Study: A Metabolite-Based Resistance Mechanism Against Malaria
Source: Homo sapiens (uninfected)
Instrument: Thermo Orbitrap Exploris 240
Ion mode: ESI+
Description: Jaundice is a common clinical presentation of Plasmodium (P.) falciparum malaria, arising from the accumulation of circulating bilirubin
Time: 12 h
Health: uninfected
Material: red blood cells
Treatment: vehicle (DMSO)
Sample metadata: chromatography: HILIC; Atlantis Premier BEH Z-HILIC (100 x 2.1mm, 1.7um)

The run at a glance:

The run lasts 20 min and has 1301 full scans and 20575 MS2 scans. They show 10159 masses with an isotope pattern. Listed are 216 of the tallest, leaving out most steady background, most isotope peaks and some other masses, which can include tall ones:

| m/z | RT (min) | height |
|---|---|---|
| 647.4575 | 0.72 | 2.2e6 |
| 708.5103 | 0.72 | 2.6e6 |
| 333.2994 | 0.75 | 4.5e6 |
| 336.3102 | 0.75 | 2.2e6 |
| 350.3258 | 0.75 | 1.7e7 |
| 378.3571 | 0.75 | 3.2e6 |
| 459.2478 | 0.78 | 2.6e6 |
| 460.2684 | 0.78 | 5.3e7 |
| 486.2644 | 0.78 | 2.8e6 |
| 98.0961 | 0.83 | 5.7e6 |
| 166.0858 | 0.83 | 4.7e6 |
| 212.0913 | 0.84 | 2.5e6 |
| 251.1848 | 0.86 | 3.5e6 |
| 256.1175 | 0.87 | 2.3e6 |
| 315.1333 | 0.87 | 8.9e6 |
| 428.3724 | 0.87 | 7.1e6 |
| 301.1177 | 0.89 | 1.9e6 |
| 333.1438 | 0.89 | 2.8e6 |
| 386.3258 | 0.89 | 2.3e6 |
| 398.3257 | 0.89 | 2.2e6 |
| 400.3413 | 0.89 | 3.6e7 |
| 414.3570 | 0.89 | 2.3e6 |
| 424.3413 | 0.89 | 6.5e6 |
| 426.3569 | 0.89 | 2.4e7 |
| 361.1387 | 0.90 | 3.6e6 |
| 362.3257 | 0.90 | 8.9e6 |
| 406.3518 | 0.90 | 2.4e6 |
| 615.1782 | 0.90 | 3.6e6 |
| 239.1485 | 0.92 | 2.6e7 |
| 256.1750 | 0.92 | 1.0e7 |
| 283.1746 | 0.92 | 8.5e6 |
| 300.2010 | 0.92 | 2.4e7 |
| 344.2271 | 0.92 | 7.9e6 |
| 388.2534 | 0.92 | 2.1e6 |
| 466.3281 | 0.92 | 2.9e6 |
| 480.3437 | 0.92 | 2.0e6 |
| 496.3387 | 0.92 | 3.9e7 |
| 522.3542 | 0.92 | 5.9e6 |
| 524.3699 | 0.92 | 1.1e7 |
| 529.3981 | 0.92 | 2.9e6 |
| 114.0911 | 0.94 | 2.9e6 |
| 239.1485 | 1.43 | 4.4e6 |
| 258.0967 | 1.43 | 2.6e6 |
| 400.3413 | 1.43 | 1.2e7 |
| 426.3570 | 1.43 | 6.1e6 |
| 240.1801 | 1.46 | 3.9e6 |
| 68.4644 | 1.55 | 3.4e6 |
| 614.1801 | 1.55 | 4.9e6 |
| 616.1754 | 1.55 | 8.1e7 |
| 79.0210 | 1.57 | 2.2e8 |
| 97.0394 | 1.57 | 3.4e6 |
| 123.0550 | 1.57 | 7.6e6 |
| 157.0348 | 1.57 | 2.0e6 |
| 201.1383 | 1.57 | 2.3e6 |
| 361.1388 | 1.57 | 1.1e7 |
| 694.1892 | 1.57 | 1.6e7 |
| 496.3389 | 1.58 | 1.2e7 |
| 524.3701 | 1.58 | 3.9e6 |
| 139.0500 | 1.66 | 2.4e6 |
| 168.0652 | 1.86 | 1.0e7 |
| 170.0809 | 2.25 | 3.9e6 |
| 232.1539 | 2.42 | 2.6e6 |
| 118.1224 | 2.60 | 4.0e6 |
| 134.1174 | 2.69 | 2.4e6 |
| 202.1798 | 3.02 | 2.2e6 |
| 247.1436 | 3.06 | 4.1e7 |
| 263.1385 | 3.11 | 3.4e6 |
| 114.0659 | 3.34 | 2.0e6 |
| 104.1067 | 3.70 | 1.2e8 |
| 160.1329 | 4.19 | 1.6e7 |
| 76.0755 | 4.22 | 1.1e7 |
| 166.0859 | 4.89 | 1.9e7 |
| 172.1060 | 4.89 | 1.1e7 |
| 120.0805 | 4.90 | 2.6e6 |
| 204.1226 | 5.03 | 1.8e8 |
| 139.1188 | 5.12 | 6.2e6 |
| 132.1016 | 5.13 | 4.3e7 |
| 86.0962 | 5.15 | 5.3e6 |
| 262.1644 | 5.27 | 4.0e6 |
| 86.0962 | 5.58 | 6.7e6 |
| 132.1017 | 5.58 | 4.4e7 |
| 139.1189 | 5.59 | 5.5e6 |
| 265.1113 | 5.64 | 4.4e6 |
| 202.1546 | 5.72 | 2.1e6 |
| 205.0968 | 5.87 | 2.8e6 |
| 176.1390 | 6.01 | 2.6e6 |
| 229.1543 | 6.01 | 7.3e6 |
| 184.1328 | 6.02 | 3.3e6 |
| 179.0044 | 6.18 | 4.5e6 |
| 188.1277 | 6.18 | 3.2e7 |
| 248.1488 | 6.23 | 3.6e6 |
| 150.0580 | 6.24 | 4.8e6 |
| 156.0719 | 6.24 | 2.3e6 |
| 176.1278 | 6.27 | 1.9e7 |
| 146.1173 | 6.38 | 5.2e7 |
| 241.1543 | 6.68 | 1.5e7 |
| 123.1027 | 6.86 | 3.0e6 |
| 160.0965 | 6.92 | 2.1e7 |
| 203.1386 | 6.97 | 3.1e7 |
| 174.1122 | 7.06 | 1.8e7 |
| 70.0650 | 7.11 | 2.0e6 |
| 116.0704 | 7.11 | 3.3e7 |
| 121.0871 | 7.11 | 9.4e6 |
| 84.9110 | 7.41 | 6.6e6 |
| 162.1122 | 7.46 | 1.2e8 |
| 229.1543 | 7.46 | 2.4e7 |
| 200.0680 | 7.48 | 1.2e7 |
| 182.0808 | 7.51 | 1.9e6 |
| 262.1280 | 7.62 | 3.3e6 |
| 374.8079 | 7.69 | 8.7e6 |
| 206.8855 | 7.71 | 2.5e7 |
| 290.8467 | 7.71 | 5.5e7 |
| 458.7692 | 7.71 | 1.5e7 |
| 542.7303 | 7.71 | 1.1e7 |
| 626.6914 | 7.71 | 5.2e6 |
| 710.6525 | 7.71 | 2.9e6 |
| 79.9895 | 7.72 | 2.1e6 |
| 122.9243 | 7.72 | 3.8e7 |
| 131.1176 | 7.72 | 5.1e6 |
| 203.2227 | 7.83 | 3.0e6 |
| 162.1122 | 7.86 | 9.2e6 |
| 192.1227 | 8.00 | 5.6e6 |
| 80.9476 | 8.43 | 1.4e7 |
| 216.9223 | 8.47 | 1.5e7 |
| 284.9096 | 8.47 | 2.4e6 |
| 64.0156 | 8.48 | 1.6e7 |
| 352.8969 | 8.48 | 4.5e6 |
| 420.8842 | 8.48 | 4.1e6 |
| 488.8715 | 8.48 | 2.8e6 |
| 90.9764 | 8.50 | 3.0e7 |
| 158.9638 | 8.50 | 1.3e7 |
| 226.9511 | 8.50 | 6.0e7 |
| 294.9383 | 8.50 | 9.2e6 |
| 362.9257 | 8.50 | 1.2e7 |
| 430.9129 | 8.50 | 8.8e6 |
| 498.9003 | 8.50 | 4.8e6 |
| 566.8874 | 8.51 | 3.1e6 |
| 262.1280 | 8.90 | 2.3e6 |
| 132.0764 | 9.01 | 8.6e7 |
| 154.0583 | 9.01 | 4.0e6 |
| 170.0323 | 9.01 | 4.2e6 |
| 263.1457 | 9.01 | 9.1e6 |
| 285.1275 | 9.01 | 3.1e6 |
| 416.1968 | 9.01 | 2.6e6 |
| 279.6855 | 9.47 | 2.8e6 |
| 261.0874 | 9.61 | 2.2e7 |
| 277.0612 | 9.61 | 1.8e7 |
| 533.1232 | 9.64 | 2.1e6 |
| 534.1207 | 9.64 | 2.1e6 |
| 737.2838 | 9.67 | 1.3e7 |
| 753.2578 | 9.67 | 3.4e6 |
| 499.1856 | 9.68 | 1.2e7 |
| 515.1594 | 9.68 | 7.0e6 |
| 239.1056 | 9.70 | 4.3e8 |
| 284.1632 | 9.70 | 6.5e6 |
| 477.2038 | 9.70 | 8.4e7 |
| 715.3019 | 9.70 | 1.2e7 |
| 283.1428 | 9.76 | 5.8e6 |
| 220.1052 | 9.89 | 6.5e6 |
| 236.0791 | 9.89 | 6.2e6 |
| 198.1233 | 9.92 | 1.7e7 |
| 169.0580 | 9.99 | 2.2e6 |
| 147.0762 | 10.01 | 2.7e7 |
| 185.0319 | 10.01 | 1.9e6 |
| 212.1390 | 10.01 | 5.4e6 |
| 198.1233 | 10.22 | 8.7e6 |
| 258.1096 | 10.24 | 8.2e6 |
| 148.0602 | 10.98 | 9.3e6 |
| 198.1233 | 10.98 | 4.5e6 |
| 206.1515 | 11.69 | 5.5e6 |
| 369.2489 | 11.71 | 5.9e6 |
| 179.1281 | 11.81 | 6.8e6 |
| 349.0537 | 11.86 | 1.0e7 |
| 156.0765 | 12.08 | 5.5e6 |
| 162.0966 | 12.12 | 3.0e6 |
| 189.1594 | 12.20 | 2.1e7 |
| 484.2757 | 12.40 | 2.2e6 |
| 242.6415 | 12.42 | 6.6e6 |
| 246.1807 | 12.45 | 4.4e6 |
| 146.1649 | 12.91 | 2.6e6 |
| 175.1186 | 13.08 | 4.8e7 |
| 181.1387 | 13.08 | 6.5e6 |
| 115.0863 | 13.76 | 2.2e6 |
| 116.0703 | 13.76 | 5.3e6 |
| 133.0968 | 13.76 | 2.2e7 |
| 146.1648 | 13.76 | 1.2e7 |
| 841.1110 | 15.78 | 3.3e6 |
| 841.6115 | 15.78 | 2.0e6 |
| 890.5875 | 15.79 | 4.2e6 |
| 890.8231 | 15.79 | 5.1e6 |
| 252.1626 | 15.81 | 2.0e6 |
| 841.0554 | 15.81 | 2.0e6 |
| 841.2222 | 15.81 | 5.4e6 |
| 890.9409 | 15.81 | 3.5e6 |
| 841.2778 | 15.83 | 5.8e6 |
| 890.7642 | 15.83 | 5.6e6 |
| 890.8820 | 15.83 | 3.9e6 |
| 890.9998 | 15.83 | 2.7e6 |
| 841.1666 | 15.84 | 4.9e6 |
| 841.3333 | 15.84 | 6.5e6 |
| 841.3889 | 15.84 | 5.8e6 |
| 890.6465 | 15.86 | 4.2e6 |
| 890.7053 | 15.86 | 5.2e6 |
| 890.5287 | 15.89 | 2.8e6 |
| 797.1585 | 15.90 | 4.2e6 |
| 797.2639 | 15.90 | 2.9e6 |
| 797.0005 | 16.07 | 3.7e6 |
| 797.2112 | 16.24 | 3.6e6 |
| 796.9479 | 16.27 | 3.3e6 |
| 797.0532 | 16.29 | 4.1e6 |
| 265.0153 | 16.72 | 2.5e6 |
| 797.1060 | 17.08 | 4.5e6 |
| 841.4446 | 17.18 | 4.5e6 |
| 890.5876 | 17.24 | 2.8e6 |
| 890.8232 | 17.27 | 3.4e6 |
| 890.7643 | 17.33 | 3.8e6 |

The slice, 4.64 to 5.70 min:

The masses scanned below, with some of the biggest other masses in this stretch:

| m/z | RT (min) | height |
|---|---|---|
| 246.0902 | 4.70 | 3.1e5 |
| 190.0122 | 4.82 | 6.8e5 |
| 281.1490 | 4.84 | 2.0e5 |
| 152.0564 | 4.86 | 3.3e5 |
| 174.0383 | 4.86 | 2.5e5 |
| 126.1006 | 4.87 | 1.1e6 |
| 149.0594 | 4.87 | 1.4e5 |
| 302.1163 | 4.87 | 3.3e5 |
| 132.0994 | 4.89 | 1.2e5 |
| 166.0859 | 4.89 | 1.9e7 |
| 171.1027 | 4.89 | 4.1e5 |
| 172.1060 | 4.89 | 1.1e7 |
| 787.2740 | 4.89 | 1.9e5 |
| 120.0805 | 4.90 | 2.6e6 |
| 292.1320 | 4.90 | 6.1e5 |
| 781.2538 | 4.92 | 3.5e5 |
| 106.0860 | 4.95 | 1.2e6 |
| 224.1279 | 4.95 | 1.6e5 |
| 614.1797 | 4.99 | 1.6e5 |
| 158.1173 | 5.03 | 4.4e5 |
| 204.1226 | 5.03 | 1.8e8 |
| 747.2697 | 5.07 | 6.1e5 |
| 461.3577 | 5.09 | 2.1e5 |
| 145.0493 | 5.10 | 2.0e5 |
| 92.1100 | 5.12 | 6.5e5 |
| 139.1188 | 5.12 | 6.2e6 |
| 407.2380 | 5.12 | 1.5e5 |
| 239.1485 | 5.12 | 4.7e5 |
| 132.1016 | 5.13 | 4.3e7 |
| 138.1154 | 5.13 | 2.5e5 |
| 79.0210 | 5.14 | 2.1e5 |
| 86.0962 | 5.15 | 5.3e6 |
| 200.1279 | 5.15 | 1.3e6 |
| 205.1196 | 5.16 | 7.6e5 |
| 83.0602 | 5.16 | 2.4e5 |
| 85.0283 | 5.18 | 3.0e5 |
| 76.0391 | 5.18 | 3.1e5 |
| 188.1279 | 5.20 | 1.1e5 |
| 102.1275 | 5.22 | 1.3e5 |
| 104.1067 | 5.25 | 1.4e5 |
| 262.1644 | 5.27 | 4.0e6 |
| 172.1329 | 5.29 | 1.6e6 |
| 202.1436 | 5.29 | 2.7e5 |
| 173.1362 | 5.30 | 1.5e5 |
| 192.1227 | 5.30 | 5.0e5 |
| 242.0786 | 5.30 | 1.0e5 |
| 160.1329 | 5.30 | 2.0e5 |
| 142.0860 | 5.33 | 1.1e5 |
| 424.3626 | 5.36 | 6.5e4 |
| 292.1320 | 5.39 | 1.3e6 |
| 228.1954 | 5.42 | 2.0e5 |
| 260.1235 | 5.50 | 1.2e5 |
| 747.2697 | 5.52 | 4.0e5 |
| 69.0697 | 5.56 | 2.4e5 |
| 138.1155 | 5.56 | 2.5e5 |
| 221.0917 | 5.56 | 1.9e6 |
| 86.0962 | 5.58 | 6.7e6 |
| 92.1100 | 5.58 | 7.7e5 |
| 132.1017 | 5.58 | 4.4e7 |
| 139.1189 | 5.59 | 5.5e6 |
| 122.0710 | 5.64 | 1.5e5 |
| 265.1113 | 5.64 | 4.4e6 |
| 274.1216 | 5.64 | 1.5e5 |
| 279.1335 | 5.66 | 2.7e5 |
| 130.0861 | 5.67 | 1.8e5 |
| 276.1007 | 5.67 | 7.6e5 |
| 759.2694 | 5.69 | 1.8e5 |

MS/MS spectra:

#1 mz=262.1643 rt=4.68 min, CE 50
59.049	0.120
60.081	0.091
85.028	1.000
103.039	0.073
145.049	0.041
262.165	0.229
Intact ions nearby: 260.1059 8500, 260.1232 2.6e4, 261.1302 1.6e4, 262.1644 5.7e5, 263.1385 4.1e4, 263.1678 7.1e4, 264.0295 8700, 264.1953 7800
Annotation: Level 3: CAR 5:0;O | C12H23NO5 | [M+H]+. Only the carbons, unsaturation and extra oxygens of the chain are known.
Peak formulas, by exact mass:
- 262.165 C12H24NO5+ precursor
- 145.049 C6H9O4+
- 103.039 C4H7O3+
- 85.028 C4H5O2+
- 60.081 C3H10N+
- 59.049 C3H7O+

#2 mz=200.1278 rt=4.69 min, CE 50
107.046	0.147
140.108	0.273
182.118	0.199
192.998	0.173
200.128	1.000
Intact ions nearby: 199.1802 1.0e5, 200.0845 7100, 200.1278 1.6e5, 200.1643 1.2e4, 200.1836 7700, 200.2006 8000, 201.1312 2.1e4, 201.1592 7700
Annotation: Ion formula C10H18NO3+; adduct and structure open. (p = 0.93).
Peak formulas, by exact mass:
- 200.128 C10H18NO3+ precursor
- 182.118 C10H16NO2+
- 140.108 C8H14NO+
Possible structures for C10H17NO3 [M+H]+ (probability):
- 3-acetyl-5-butyl-4-hydroxypyrrolidin-2-one, CCCCC1NC(=O)C(C(C)=O)C1O (0.11)
- methyl 1-oxa-8-azaspiro[4.5]decane-2-carboxylate, COC(=O)C1CCC2(CCNCC2)O1 (0.05)
- none of these (0.84)

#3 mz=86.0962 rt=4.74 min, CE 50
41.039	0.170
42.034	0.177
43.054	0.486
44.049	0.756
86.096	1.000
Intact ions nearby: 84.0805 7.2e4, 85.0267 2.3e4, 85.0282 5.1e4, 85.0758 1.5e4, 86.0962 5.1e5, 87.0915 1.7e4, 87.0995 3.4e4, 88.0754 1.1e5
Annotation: Ion formula C5H12N+; adduct and structure open. May be an in-source fragment. (p = 1.00).
Peak formulas, by exact mass:
- 86.096 C5H12N+ precursor
- 44.049 C2H6N+
- 43.054 C3H7+
- 42.034 C2H4N+
- 41.039 C3H5+

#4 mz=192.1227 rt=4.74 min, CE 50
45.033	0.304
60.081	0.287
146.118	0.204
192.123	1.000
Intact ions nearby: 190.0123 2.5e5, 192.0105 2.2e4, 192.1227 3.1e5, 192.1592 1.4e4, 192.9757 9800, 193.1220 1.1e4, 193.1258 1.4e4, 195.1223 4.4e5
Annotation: Ion formula C8H18NO4+; adduct and structure open. (p = 1.00).
Peak formulas, by exact mass:
- 192.123 C8H18NO4+ precursor
- 60.081 C3H10N+
- 45.033 C2H5O+

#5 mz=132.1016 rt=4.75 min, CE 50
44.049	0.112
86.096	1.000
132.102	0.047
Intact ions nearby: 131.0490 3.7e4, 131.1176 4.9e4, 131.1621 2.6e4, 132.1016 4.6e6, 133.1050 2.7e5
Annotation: Likely Leucine, CC(C)CC(N)C(=O)O or a close isomer (C6H13NO2, [M+H]+). (p = 0.82).
Peak formulas, by exact mass:
- 132.102 C6H14NO2+ precursor
- 86.096 C5H12N+
- 44.049 C2H6N+

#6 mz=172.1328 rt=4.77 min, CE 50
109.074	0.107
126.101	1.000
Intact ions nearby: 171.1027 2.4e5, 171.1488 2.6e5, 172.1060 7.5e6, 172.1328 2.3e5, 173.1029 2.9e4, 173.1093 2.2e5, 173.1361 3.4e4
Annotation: Ion formula C9H18NO2+; adduct and structure open. This scan alone may not settle the call. Much of the strong signal is not assigned to this ion. The spectrum may be mixed.

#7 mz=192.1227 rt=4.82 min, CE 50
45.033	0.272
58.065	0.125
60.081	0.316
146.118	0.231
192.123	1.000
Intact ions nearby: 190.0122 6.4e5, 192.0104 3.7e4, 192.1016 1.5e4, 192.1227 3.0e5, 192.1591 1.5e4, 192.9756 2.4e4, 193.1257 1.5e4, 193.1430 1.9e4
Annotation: Ion formula C8H18NO4+; adduct and structure open. (p = 1.00).
Peak formulas, by exact mass:
- 192.123 C8H18NO4+ precursor
- 146.118 C7H16NO2+
- 60.081 C3H10N+
- 58.065 C3H8N+
- 45.033 C2H5O+

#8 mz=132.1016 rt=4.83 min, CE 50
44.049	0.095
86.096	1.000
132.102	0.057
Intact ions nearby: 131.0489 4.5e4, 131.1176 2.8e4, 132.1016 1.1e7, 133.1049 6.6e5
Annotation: Likely Leucine, CC(C)CC(N)C(=O)O or a close isomer (C6H13NO2, [M+H]+). (p = 0.82).
Peak formulas, by exact mass:
- 132.102 C6H14NO2+ precursor
- 86.096 C5H12N+
- 44.049 C2H6N+

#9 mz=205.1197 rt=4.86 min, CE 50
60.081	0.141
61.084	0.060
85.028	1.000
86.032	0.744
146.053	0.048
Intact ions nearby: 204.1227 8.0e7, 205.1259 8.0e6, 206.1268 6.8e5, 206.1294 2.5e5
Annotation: Low-mass fragments fit 85.028 C4H5O2+, 60.081 C3H10N+. The spectrum may be mixed.

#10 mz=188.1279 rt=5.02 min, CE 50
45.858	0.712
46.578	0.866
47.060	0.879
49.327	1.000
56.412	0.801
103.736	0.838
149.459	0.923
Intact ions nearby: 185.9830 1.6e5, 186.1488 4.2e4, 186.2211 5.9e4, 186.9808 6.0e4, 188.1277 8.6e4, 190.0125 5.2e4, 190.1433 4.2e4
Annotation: Ion formula C9H18NO3+; adduct and structure open. This scan alone may not settle the call. Much of the strong signal is not assigned to this ion.

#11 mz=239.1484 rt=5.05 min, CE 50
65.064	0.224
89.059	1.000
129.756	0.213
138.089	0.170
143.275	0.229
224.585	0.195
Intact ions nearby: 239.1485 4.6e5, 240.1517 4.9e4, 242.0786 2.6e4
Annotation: Tentatively pentaethylene glycol, OCCOCCOCCOCCOCCO (C10H22O6, [M+H]+).

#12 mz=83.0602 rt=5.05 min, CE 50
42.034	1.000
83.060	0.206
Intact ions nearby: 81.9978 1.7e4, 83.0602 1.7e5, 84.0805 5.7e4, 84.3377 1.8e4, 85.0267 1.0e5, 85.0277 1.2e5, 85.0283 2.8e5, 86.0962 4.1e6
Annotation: Ion formula C4H7N2+; adduct and structure open. This scan alone may not settle the call. (p = 0.98).
Peak formulas, by exact mass:
- 83.060 C4H7N2+ precursor
- 42.034 C2H4N+

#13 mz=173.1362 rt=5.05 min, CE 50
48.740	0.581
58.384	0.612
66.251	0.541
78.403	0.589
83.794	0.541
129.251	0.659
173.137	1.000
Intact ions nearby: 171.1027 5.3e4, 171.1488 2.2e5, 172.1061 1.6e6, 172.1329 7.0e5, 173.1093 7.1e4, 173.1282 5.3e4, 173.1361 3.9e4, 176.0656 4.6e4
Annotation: Ion formula probably C9H18NO2+. The selected precursor is its M+1 isotope peak. The spectrum may be mixed.

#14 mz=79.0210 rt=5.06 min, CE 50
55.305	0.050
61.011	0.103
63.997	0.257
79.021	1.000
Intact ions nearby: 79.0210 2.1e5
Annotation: Dimethyl sulfoxide, C[S+](C)[O-]; C2H6OS, [M+H]+. No standard was run. (p = 0.90).
Peak formulas, by exact mass:
- 79.021 C2H7OS+ precursor
- 61.011 C2H5S+
Possible structures for C2H6OS [M+H]+ (probability):
- Dimethyl sulfoxide, C[S+](C)[O-] (0.90)
- none of these (0.10)

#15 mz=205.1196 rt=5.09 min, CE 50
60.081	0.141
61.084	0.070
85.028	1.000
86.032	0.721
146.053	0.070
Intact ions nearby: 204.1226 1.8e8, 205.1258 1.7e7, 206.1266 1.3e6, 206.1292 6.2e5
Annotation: Low-mass fragments fit 85.028 C4H5O2+, 60.081 C3H10N+. The spectrum may be mixed.

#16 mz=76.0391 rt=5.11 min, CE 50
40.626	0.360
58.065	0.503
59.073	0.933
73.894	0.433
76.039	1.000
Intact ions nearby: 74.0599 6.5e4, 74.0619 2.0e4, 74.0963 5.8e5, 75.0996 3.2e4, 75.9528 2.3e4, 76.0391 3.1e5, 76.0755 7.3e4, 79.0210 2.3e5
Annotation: Ion formula C2H6NO2+; adduct and structure open. This scan alone may not settle the call.

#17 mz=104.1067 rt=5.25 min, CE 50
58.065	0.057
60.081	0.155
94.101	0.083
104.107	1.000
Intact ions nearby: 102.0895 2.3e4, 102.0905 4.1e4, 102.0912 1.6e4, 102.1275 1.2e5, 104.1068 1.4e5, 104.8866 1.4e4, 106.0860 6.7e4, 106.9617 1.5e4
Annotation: Ion formula C5H14NO+; adduct and structure open. (p = 1.00).
Peak formulas, by exact mass:
- 104.107 C5H14NO+ precursor
- 60.081 C3H10N+
- 58.065 C3H8N+

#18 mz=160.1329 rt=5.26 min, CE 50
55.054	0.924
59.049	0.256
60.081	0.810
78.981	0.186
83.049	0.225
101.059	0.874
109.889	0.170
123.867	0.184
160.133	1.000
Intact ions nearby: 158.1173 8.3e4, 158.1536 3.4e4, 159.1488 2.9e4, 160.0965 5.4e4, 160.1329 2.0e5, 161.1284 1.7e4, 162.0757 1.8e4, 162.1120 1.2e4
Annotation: Ion formula C8H18NO2+; adduct and structure open. (p = 1.00).
Peak formulas, by exact mass:
- 160.133 C8H18NO2+ precursor
- 101.059 C5H9O2+
- 83.049 C5H7O+
- 60.081 C3H10N+
- 59.049 C3H7O+
- 55.054 C4H7+

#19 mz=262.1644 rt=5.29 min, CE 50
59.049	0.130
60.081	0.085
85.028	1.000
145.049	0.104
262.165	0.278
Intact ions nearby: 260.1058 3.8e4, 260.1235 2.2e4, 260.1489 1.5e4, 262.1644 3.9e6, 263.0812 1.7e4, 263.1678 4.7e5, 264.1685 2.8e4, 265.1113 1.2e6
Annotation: acylcarnitine; CAR 5:0;O; C12H23NO5; [M+H]+.
Peak formulas, by exact mass:
- 262.165 C12H24NO5+ precursor
- 145.049 C6H9O4+
- 85.028 C4H5O2+
- 60.081 C3H10N+
- 59.049 C3H7O+

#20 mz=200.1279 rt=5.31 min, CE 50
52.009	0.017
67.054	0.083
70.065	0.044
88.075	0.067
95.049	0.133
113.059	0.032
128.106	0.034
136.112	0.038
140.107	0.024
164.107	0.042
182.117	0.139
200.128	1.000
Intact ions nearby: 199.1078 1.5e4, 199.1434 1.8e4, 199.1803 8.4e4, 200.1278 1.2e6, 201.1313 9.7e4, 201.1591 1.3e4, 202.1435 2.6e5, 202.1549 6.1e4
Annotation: Ion C10H18NO3+, likely [M+H]+ of C10H17NO3; structure open. (p = 0.97).
Peak formulas, by exact mass:
- 200.128 C10H18NO3+ precursor
- 182.117 C10H16NO2+
- 164.107 C10H14NO+
- 140.107 C8H14NO+
- 136.112 C9H14N+
- 128.106 C7H14NO+
- 113.059 C6H9O2+
- 95.049 C6H7O+
- 88.075 C4H10NO+
- 70.065 C4H8N+
- 67.054 C5H7+

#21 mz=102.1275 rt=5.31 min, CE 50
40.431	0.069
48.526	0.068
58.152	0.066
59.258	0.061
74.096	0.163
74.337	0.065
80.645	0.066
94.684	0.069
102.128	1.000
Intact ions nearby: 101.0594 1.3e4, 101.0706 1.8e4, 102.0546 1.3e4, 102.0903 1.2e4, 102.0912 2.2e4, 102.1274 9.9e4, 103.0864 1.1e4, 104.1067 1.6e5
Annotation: Ion formula C6H16N+; adduct and structure open. This scan alone may not settle the call.

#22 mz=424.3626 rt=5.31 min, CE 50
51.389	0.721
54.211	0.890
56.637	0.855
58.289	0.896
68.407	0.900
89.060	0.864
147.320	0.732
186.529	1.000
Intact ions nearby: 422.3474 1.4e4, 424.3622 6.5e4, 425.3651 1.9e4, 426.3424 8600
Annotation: Ion formula probably C22H50NO6+. This scan alone may not settle the call. Much of the strong signal is not assigned to this ion.

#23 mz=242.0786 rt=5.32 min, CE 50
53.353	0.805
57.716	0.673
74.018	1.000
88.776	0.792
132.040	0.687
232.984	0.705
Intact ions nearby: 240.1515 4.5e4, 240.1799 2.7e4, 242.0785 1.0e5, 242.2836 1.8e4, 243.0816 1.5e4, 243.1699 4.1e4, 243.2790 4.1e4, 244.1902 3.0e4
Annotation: Ion formula C9H17KNO4+; adduct and structure open. Another ion of the same compound would help confirm this. Much of the strong signal is not assigned to this ion.

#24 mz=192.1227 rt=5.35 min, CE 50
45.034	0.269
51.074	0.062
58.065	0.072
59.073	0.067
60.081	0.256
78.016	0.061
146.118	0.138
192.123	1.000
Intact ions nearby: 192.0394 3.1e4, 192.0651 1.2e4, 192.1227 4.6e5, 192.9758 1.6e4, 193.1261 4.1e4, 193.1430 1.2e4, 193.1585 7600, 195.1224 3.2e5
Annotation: Ion formula C8H18NO4+; adduct and structure open. (p = 1.00).
Peak formulas, by exact mass:
- 192.123 C8H18NO4+ precursor
- 146.118 C7H16NO2+
- 60.081 C3H10N+
- 58.065 C3H8N+
- 45.034 C2H5O+

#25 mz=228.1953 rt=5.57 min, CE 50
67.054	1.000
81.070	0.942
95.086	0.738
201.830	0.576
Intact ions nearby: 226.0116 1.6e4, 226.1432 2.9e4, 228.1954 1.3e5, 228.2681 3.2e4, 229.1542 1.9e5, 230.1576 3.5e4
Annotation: Ion formula C13H26NO2+; adduct and structure open. (p = 1.00).
Peak formulas, by exact mass:
- 95.086 C7H11+
- 81.070 C6H9+
- 67.054 C5H7+

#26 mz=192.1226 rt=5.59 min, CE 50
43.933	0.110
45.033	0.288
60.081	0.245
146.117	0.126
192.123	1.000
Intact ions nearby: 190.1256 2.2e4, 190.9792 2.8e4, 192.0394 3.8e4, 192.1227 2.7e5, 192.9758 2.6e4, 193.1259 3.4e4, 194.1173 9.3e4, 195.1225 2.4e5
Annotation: Ion formula C8H18NO4+; adduct and structure open. (p = 0.99).
Peak formulas, by exact mass:
- 192.123 C8H18NO4+ precursor
- 146.117 C7H16NO2+
- 60.081 C3H10N+
- 45.033 C2H5O+

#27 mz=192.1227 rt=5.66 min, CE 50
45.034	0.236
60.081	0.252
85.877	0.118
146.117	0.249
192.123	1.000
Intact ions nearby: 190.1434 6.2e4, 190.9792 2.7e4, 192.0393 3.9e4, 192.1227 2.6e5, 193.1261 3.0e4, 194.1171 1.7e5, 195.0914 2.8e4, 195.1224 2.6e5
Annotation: Ion formula C8H18NO4+; adduct and structure open. (p = 0.99).
Peak formulas, by exact mass:
- 192.123 C8H18NO4+ precursor
- 146.117 C7H16NO2+
- 60.081 C3H10N+
- 45.034 C2H5O+

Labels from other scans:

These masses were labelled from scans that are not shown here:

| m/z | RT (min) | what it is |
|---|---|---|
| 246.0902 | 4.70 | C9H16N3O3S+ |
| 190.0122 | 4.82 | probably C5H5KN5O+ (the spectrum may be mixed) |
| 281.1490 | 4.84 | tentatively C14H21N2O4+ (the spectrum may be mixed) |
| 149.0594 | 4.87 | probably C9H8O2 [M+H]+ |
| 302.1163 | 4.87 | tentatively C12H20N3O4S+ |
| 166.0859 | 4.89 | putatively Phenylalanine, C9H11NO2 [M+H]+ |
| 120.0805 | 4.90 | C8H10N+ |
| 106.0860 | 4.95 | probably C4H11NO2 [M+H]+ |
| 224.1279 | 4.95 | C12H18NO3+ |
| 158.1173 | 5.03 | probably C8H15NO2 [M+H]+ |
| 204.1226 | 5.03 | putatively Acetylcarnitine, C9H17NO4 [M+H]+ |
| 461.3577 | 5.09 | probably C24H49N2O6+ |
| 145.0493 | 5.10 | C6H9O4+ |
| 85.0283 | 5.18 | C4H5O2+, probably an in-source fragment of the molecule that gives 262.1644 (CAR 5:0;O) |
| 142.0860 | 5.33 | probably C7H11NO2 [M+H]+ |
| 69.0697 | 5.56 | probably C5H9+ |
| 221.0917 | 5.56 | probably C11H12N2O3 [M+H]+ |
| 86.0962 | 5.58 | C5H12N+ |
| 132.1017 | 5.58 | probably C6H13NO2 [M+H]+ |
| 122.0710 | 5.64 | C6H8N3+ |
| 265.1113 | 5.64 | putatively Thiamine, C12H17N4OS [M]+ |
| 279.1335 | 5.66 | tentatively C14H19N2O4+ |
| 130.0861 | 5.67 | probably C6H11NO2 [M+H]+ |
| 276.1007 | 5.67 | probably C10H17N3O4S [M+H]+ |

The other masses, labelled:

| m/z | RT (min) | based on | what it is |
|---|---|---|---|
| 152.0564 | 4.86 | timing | probably [M+H]+ of the molecule that gives 190.0122 (C5H5N5O) |
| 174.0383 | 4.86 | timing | probably [M+Na]+ of the molecule that gives 190.0122 (C5H5N5O) |
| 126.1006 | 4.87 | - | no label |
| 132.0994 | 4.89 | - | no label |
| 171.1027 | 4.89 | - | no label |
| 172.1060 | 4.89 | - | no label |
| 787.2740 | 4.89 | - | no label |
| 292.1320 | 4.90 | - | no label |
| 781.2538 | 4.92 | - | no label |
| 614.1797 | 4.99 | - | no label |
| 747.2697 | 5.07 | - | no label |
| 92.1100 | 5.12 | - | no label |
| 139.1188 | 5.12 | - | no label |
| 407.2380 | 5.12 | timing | probably [2M+H]+ of the molecule that gives 204.1226 (putatively Acetylcarnitine) |
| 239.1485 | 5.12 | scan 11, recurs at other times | tentatively pentaethylene glycol, C10H22O6 [M+H]+, usually a lab contaminant (perhaps background, or a peak's tail) |
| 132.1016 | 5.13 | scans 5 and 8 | likely Leucine or an isomer, C6H13NO2 [M+H]+ |
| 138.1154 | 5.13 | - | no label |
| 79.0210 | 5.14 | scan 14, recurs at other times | Dimethyl sulfoxide, C2H6OS [M+H]+, usually a lab contaminant (perhaps background, or a peak's tail) |
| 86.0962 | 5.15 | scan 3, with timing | C5H12N+, probably an in-source fragment of the molecule that gives 132.1016 (likely Leucine or an isomer) |
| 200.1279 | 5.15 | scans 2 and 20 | probably C10H17NO3 [M+H]+ |
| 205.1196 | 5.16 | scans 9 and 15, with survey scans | probably an isotope peak of 204.1226 |
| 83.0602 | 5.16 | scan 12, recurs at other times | probably C4H7N2+ (perhaps background, or a peak's tail) |
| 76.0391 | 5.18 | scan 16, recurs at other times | probably C2H6NO2+ (perhaps background, or a peak's tail) |
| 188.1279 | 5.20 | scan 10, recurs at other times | probably C9H18NO3+ (the spectrum may be mixed) (perhaps background, or a peak's tail) |
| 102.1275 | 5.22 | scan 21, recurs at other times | probably C6H16N+ (perhaps background, or a peak's tail) |
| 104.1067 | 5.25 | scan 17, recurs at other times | C5H14NO+ (perhaps background, or a peak's tail) |
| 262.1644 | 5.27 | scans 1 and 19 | CAR 5:0;O, C12H23NO5 [M+H]+ |
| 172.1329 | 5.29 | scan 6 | probably C9H18NO2+ (the spectrum may be mixed) |
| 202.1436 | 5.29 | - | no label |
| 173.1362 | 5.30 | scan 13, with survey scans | probably an isotope peak of 172.1329 |
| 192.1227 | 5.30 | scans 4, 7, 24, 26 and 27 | C8H18NO4+ |
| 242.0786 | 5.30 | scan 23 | probably C9H17KNO4+ (the spectrum may be mixed) |
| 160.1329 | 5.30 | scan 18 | C8H18NO2+ |
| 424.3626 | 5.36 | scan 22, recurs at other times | tentatively C22H50NO6+ (the spectrum may be mixed) (perhaps background, or a peak's tail) |
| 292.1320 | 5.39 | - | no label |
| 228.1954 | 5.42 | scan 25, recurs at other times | C13H26NO2+ (perhaps background, or a peak's tail) |
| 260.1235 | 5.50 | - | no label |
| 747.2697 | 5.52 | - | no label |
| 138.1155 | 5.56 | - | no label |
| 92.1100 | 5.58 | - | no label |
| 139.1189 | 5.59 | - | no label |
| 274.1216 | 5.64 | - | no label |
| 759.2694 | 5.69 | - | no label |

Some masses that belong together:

- At 4.82 min, 3 masses probably come from one molecule, C5H5N5O: 190.0122 [M+K]+, 152.0564 [M+H]+ and 174.0383 [M+Na]+.
- At 5.03 min, 2 masses probably come from one molecule, putatively Acetylcarnitine (C9H17NO4): 204.1226 [M+H]+ and 407.2380 [2M+H]+.
- At 5.13 min, 2 masses probably come from one molecule, likely Leucine or an isomer (C6H13NO2): 132.1016 [M+H]+ and 86.0962 fragment.
- At 5.27 min, 2 masses probably come from one molecule, CAR 5:0;O (C12H23NO5): 262.1644 [M+H]+ and 85.0283 fragment.